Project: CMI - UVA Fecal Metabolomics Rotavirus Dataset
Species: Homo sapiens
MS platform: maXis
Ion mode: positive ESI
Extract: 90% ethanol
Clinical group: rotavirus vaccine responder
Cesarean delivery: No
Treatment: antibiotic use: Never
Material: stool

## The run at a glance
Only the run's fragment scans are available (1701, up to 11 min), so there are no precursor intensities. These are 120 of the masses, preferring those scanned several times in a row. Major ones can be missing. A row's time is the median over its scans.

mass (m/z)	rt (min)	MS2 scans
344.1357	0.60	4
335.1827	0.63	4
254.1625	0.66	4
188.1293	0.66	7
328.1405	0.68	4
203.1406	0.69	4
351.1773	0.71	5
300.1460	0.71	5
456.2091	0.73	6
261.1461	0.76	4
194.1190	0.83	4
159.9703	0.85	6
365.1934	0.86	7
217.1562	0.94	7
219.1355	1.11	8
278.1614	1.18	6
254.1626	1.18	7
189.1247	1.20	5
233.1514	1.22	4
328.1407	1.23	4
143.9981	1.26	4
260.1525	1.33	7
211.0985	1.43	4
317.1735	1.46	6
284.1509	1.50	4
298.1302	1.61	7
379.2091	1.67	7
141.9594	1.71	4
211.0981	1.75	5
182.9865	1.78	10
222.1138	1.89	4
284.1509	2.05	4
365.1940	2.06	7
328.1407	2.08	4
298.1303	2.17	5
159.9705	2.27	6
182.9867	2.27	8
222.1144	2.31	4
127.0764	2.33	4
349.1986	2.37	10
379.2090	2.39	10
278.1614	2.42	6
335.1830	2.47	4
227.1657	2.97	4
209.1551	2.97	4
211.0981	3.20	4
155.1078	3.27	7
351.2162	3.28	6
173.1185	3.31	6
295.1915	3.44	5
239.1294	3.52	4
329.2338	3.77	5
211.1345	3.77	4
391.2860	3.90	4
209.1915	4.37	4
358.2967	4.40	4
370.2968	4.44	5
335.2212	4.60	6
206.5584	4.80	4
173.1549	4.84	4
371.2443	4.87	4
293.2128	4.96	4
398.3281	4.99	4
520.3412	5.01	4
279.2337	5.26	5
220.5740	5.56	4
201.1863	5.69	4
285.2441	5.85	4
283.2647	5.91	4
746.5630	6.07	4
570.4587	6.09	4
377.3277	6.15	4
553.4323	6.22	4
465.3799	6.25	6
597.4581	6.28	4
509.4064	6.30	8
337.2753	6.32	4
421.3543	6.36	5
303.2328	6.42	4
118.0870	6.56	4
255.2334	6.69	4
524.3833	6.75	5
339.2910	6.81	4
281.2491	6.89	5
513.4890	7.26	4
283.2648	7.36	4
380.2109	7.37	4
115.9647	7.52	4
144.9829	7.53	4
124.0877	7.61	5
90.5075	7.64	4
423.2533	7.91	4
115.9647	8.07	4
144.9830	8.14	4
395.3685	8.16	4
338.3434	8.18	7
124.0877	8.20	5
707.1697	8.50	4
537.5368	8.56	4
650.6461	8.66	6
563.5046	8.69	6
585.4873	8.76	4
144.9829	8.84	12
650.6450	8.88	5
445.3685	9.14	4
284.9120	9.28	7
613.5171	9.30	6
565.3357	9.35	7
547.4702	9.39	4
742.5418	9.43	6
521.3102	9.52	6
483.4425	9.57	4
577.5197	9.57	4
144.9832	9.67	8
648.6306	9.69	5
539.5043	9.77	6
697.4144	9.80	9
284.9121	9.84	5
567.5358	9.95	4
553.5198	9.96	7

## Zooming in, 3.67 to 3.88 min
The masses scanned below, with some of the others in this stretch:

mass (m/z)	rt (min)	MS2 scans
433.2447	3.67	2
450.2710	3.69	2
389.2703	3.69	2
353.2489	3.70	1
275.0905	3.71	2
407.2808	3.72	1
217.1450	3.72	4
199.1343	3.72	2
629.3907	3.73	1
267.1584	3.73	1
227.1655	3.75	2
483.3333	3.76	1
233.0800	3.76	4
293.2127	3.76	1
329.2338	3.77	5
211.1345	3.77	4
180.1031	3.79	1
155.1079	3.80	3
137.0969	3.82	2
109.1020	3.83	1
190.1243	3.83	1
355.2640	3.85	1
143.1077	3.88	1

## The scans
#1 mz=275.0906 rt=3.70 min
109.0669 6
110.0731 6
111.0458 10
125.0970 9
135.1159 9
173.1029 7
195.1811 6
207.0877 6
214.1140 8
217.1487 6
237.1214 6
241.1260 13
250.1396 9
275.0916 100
Composition C13H16NaO5+; not identified further. This ion alone may not settle the call.

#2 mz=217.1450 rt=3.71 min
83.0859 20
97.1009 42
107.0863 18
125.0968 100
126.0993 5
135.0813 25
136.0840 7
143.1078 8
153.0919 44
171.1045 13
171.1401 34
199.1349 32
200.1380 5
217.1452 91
[M+H]+ of C11H20O4; a weak lead is azelaic acid monoethyl ester, CCOC(=O)CCCCCCCC(=O)O or something close to it.
Ranked candidates for C11H20O4 [M+H]+:
- azelaic acid monoethyl ester, CCOC(=O)CCCCCCCC(=O)O, p=0.33
- Undecanedioic acid, O=C(O)CCCCCCCCCC(=O)O, p=0.03
- not listed, p=0.64
Fragment ions:
- 83.0859 C6H11+
- 97.1009 C7H13+
- 107.0863 C8H11+
- 125.0968 C8H13O+
- 135.0813 C9H11O+
- 143.1078 C8H15O2+
- 153.0919 C9H13O2+
- 199.1349 C11H19O3+
- 217.1452 precursor

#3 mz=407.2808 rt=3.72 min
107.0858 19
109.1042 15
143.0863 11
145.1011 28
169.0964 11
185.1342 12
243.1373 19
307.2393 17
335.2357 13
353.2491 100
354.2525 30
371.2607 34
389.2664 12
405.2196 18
Composition C24H39O5+; not identified further.
Ranked candidates:
- 3-alpha-7-beta-12-keto, CC(CCC(=O)O)C1CCC2C3C(O)CC4CC(O)CCC4(C)C3CC(=O)C12C as [M+H]+, p=0.07
- 3alpha,12beta-Dihydroxy-11-oxo-5beta-cholan-24-oic Acid, CC(CCC(=O)O)C1CCC2C3CCC4CC(O)CCC4(C)C3C(=O)C(O)C12C as [M+H]+, p=0.06
- 7-Ketodeoxycholic acid, CC(CCC(=O)O)C1CCC2C3C(=O)CC4CC(O)CCC4(C)C3CC(O)C12C as [M+H]+, p=0.05
- CC(CCC(=O)O)C1CCC2C3C(O)C(O)C4CC(O)CCC4(C)C3CC(O)C12C as [M+H-H2O]+, p=0.04
- not listed, p=0.78
Fragment ions:
- 107.0858 C8H11+
- 143.0863 C11H11+
- 145.1011 C11H13+
- 185.1342 C14H17+
- 353.2491 C24H33O2+
- 371.2607 C24H35O3+

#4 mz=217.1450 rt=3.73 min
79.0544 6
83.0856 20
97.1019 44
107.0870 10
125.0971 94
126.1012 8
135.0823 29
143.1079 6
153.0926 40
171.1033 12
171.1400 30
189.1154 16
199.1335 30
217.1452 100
Composition C11H21O4+; not identified further.
Fragment ions:
- 79.0544 C6H7+
- 83.0856 C6H11+
- 97.1019 C7H13+
- 107.0870 C8H11+
- 125.0971 C8H13O+
- 143.1079 C8H15O2+
- 153.0926 C9H13O2+
- 171.1033 C9H15O3+
- 199.1335 C11H19O3+
- 217.1452 precursor

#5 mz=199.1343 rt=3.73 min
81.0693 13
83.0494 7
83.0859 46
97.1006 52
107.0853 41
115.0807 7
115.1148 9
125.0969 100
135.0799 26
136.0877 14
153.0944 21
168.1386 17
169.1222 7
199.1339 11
Appears at about the same time as scan 2, and the two masses fit one molecule, C11H20O4, as [M+H]+ there and [M+H-H2O]+ here. That would make the ion C11H19O3+.
Fragment ions:
- 83.0494 C5H7O+
- 83.0859 C6H11+
- 107.0853 C8H11+
- 125.0969 C8H13O+
- 199.1339 precursor

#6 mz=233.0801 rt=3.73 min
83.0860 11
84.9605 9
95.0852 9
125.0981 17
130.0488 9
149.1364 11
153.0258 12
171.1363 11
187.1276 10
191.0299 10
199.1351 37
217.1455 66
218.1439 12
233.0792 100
Tentative composition C11H14NaO4+. A better scan would help confirm this. Some main peaks are unassigned, so the spectrum may be mixed.

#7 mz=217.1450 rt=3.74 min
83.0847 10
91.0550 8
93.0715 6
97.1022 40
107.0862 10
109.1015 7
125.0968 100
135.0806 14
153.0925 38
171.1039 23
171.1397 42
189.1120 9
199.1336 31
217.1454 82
Composition C11H21O4+; not identified further.
Fragment ions:
- 91.0550 C7H7+
- 97.1022 C7H13+
- 107.0862 C8H11+
- 109.1015 C8H13+
- 125.0968 C8H13O+
- 135.0806 C9H11O+
- 153.0925 C9H13O2+
- 171.1397 C10H19O2+
- 199.1336 C11H19O3+
- 217.1454 precursor

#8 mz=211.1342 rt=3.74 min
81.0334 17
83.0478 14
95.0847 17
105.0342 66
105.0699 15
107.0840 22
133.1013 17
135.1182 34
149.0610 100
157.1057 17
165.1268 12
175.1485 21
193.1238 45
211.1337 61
Composition C12H19O3+; not identified further.
Fragment ions:
- 81.0334 C5H5O+
- 105.0342 C7H5O+
- 105.0699 C8H9+
- 133.1013 C10H13+
- 135.1182 C10H15+
- 149.0610 C9H9O2+
- 193.1238 C12H17O2+
- 211.1337 precursor

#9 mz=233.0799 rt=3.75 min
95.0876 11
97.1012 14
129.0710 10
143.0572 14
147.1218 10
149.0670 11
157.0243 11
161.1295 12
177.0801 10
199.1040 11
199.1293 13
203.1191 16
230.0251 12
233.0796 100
Tentative composition C11H14NaO4+. A better scan would help confirm this.

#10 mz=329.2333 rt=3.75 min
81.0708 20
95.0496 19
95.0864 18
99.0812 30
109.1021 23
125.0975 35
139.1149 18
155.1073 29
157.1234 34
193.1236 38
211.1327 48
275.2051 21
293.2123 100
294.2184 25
Likely formula C18H32O5 ([M+H]+, ion C18H33O5+).
Fragment ions:
- 81.0708 C6H9+
- 95.0496 C6H7O+
- 95.0864 C7H11+
- 99.0812 C6H11O+
- 109.1021 C8H13+
- 125.0975 C8H13O+
- 155.1073 C9H15O2+
- 157.1234 C9H17O2+
- 293.2123 C18H29O3+

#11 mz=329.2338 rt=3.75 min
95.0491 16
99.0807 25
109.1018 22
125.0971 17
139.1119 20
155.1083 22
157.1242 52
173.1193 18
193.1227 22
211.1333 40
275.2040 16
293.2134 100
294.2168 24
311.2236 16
Likely formula C18H32O5 ([M+H]+, ion C18H33O5+).
Fragment ions:
- 95.0491 C6H7O+
- 99.0807 C6H11O+
- 109.1018 C8H13+
- 125.0971 C8H13O+
- 139.1119 C9H15O+
- 155.1083 C9H15O2+
- 157.1242 C9H17O2+
- 211.1333 C12H19O3+
- 293.2134 C18H29O3+
- 311.2236 C18H31O4+

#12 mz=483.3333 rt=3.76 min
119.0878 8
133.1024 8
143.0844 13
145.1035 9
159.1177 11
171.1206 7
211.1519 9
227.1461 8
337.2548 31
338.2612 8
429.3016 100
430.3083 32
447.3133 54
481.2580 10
Likely formula C27H46O7 ([M+H]+, ion C27H47O7+). Class: Steroids and steroid derivatives.
Ranked candidates for C27H46O7 [M+H]+:
- CC(CCC(=O)OCC(O)CO)C1CCC2C3C(O)CC4CC(O)CCC4(C)C3CC(O)C12C (in silico), p=0.08
- CC(CCC(=O)OC(CO)CO)C1CCC2C3C(O)CC4CC(O)CCC4(C)C3CC(O)C12C (in silico), p=0.05
- not listed, p=0.87
Fragment ions:
- 133.1024 C10H13+
- 159.1177 C12H15+
- 337.2548 C24H33O+
- 429.3016 C27H41O4+
- 430.3083 C27H42O4+•
- 447.3133 C27H43O5+

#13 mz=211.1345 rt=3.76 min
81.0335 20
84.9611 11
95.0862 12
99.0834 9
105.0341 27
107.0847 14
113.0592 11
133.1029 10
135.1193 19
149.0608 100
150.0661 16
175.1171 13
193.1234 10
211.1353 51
Composition C12H19O3+; not identified further.
Fragment ions:
- 81.0335 C5H5O+
- 95.0862 C7H11+
- 105.0341 C7H5O+
- 133.1029 C10H13+
- 149.0608 C9H9O2+
- 193.1234 C12H17O2+
- 211.1353 precursor

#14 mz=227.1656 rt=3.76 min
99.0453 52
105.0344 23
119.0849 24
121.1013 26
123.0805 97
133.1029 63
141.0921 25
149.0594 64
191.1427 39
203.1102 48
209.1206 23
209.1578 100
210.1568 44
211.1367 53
Tentative composition C13H23O3+. Some main peaks are unassigned, so the spectrum may be mixed.

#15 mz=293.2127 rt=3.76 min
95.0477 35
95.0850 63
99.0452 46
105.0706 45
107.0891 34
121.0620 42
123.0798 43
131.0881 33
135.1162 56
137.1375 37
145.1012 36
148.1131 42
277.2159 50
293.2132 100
Tentative composition C18H29O3+. Some main peaks are unassigned, so the spectrum may be mixed.

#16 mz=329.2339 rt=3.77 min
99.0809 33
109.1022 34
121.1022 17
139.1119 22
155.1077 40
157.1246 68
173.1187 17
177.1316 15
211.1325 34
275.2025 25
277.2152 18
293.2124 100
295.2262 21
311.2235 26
Likely formula C18H32O5 ([M+H]+, ion C18H33O5+).
Fragment ions:
- 99.0809 C6H11O+
- 109.1022 C8H13+
- 121.1022 C9H13+
- 139.1119 C9H15O+
- 155.1077 C9H15O2+
- 173.1187 C9H17O3+
- 275.2025 C18H27O2+
- 293.2124 C18H29O3+
- 311.2235 C18H31O4+

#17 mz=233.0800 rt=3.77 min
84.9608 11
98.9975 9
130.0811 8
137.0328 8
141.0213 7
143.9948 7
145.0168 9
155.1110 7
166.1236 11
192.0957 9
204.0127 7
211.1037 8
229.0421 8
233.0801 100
Tentative composition C11H14NaO4+. A better scan would help confirm this.

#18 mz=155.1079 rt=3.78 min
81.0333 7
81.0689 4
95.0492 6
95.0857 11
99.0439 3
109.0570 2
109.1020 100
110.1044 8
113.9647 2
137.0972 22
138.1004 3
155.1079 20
Composition C9H15O2+; not identified further.
Fragment ions:
- 81.0333 C5H5O+
- 95.0492 C6H7O+
- 95.0857 C7H11+
- 109.1020 C8H13+
- 137.0972 C9H13O+
- 155.1079 precursor

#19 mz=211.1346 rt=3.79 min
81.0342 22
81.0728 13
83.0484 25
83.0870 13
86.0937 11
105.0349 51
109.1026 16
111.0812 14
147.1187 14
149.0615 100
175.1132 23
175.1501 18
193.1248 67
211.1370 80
Precursor loses H2O to 193.1248, 2 H2O to 175.1132, CH2O2 + H2O to 147.1187. Small ions: 111.0812 C7H11O+, 109.1026 C8H13+, 81.0342 C5H5O+. No formula scored well. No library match.

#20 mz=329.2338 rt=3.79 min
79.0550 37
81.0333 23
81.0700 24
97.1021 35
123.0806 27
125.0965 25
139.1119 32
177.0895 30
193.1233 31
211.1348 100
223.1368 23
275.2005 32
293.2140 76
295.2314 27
Likely formula C18H32O5 ([M+H]+, ion C18H33O5+).
Fragment ions:
- 79.0550 C6H7+
- 81.0333 C5H5O+
- 81.0700 C6H9+
- 97.1021 C7H13+
- 123.0806 C8H11O+
- 125.0965 C8H13O+
- 139.1119 C9H15O+
- 211.1348 C12H19O3+
- 293.2140 C18H29O3+

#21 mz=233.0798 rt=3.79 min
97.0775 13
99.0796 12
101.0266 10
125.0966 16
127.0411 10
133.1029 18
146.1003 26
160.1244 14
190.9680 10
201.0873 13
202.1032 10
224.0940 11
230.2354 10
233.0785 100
Tentative composition C11H14NaO4+. A better scan would help confirm this.

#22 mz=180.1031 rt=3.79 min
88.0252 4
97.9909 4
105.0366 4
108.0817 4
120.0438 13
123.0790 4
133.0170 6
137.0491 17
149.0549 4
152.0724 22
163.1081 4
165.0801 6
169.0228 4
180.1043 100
Likely formula C10H13NO2 ([M+H]+, ion C10H14NO2+).

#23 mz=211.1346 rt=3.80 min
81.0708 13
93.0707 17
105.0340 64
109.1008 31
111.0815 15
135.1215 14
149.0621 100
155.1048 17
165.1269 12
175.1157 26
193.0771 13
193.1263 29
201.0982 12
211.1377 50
Tentative composition C12H19O3+.

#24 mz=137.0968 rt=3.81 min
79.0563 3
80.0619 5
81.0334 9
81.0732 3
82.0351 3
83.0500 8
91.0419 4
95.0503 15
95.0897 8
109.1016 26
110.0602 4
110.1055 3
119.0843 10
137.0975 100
Composition C9H13O+; not identified further. A better scan would help confirm this.
Fragment ions:
- 81.0334 C5H5O+
- 83.0500 C5H7O+
- 95.0503 C6H7O+
- 109.1016 C8H13+
- 137.0975 precursor

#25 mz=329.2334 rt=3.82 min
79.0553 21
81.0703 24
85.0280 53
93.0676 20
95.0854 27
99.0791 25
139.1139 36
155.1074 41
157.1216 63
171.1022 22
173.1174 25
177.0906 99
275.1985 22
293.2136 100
Tentative composition C18H33O5+.

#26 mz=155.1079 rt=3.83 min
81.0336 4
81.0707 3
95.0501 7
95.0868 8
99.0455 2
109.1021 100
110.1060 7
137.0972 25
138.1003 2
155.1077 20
Composition C9H15O2+; not identified further.
Fragment ions:
- 95.0501 C6H7O+
- 95.0868 C7H11+
- 109.1021 C8H13+
- 137.0972 C9H13O+
- 155.1077 precursor

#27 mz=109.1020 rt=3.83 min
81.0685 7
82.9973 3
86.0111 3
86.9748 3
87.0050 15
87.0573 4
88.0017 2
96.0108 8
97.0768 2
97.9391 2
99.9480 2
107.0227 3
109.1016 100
Tentative composition C8H13+. A better scan would help confirm this.

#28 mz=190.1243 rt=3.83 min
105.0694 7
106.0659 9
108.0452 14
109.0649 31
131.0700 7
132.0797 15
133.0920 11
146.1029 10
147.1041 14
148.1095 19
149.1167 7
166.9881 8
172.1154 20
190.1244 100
Composition C12H16NO+; not identified further. A better scan would help confirm this.

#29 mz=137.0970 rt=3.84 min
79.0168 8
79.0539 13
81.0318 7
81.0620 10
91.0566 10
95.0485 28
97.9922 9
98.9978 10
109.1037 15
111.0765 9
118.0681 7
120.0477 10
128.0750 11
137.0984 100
Likely formula C9H12O ([M+H]+, ion C9H13O+).

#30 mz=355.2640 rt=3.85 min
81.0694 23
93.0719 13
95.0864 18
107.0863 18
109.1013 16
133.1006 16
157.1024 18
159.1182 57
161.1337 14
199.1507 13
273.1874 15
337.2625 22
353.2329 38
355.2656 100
Tentative composition C24H35O2+.
Fragment ions:
- 81.0694 C6H9+
- 95.0864 C7H11+
- 107.0863 C8H11+
- 109.1013 C8H13+
- 157.1024 C12H13+
- 159.1182 C12H15+
- 161.1337 C12H17+
- 273.1874 C18H25O2+
- 355.2656 precursor

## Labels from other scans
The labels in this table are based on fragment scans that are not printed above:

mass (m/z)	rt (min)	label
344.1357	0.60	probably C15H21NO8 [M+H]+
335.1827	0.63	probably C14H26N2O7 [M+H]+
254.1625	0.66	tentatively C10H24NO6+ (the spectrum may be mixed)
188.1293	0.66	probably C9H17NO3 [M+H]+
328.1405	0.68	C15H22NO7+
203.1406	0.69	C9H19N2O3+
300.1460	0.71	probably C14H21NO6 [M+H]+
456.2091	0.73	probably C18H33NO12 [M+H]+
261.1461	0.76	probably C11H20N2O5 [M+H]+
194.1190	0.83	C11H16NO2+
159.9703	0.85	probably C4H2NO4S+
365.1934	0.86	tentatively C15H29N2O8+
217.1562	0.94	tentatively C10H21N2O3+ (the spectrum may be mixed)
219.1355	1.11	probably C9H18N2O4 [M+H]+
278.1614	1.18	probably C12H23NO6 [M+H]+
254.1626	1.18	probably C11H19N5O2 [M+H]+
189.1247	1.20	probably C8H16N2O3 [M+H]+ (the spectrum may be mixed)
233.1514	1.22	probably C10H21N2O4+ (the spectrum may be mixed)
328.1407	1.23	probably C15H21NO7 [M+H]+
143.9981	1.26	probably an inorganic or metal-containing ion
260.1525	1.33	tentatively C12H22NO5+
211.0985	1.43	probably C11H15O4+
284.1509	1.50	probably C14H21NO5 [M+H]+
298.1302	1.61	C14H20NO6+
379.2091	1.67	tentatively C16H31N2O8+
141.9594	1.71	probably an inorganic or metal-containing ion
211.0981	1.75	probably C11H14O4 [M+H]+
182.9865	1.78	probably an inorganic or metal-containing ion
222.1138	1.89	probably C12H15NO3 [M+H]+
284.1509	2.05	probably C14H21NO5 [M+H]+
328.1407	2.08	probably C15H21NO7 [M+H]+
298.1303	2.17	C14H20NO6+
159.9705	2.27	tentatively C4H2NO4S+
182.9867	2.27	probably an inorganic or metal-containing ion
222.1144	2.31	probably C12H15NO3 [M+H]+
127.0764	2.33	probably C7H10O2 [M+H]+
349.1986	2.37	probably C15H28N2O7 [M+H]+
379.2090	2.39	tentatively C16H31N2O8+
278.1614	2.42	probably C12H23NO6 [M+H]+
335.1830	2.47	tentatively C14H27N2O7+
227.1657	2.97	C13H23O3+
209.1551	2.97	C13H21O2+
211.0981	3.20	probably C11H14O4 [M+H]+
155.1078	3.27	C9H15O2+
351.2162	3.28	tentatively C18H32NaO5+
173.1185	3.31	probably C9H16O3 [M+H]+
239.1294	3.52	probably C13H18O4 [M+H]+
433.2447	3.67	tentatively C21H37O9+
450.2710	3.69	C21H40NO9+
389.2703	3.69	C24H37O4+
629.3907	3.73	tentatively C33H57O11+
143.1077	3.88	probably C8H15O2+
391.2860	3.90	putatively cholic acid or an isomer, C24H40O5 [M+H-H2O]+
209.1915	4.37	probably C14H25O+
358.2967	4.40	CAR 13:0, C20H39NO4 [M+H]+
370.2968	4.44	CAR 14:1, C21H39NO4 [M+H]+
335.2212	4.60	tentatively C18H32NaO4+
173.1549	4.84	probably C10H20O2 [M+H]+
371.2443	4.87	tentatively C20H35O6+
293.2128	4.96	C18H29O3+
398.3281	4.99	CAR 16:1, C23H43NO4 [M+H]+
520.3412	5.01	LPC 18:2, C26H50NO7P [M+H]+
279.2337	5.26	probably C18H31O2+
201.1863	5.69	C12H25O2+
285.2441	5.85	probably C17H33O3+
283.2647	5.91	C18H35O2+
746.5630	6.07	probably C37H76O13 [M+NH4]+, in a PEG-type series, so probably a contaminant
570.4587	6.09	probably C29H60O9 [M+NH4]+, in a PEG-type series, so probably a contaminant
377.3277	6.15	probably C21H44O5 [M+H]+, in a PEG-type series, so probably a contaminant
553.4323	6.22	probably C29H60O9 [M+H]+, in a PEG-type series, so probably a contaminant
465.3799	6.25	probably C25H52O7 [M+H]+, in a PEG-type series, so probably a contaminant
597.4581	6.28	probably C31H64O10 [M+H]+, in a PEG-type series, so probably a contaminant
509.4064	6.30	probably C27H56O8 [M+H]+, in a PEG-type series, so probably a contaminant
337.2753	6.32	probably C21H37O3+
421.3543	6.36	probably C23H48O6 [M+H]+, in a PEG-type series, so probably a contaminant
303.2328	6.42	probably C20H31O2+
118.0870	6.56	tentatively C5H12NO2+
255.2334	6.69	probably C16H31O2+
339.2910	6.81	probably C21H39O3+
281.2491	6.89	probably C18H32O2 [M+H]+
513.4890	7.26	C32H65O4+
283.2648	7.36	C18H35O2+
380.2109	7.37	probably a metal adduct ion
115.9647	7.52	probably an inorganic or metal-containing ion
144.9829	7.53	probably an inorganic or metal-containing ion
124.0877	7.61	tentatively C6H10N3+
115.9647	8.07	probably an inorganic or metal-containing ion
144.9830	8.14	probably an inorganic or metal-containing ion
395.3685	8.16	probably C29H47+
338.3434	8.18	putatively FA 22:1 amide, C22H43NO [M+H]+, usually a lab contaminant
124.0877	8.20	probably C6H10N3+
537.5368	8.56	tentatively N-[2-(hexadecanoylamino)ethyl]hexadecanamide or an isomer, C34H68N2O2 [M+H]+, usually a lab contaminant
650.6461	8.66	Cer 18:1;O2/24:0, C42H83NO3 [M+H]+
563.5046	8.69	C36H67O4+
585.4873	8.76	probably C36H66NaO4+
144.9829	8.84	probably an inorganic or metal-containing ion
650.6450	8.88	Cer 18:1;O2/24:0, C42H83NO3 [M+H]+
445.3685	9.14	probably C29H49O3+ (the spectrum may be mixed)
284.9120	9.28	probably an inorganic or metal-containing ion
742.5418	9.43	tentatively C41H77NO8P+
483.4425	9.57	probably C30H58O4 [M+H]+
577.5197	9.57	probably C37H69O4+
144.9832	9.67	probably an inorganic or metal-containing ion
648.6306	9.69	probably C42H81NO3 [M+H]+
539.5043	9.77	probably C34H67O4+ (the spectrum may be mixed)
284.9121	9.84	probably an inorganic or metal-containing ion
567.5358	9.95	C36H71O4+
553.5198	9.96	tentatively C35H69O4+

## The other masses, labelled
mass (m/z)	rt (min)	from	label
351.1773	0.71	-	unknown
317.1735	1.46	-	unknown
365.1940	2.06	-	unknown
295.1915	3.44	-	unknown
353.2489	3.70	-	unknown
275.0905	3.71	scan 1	probably C13H16NaO5+
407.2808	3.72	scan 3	C24H39O5+
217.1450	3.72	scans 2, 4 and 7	tentatively azelaic acid monoethyl ester or an isomer, C11H20O4 [M+H]+
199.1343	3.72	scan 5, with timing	probably [M+H-H2O]+ of the molecule that gives 217.1450 (tentatively azelaic acid monoethyl ester or an isomer)
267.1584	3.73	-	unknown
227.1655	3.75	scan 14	tentatively C13H23O3+ (the spectrum may be mixed)
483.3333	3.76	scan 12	probably C27H46O7 [M+H]+
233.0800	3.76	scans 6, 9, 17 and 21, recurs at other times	tentatively C11H14NaO4+ (the spectrum may be mixed) (perhaps background, or a peak's tail)
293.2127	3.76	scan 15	tentatively C18H29O3+ (the spectrum may be mixed)
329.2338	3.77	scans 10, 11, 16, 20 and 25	probably C18H32O5 [M+H]+
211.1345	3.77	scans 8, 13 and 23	C12H19O3+
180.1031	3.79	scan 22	probably C10H13NO2 [M+H]+
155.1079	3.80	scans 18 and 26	C9H15O2+
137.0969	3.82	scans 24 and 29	probably C9H12O [M+H]+
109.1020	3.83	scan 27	tentatively C8H13+
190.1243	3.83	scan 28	probably C12H16NO+
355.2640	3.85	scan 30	tentatively C24H35O2+
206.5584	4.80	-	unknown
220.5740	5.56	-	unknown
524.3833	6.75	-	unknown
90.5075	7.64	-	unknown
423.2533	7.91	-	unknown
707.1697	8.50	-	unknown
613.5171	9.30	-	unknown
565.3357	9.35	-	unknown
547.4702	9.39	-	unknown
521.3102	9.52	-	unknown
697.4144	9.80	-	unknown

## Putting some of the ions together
- At 3.72 min, 2 masses probably come from one molecule, tentatively azelaic acid monoethyl ester or an isomer (C11H20O4): 217.1450 [M+H]+ and 199.1343 [M+H-H2O]+.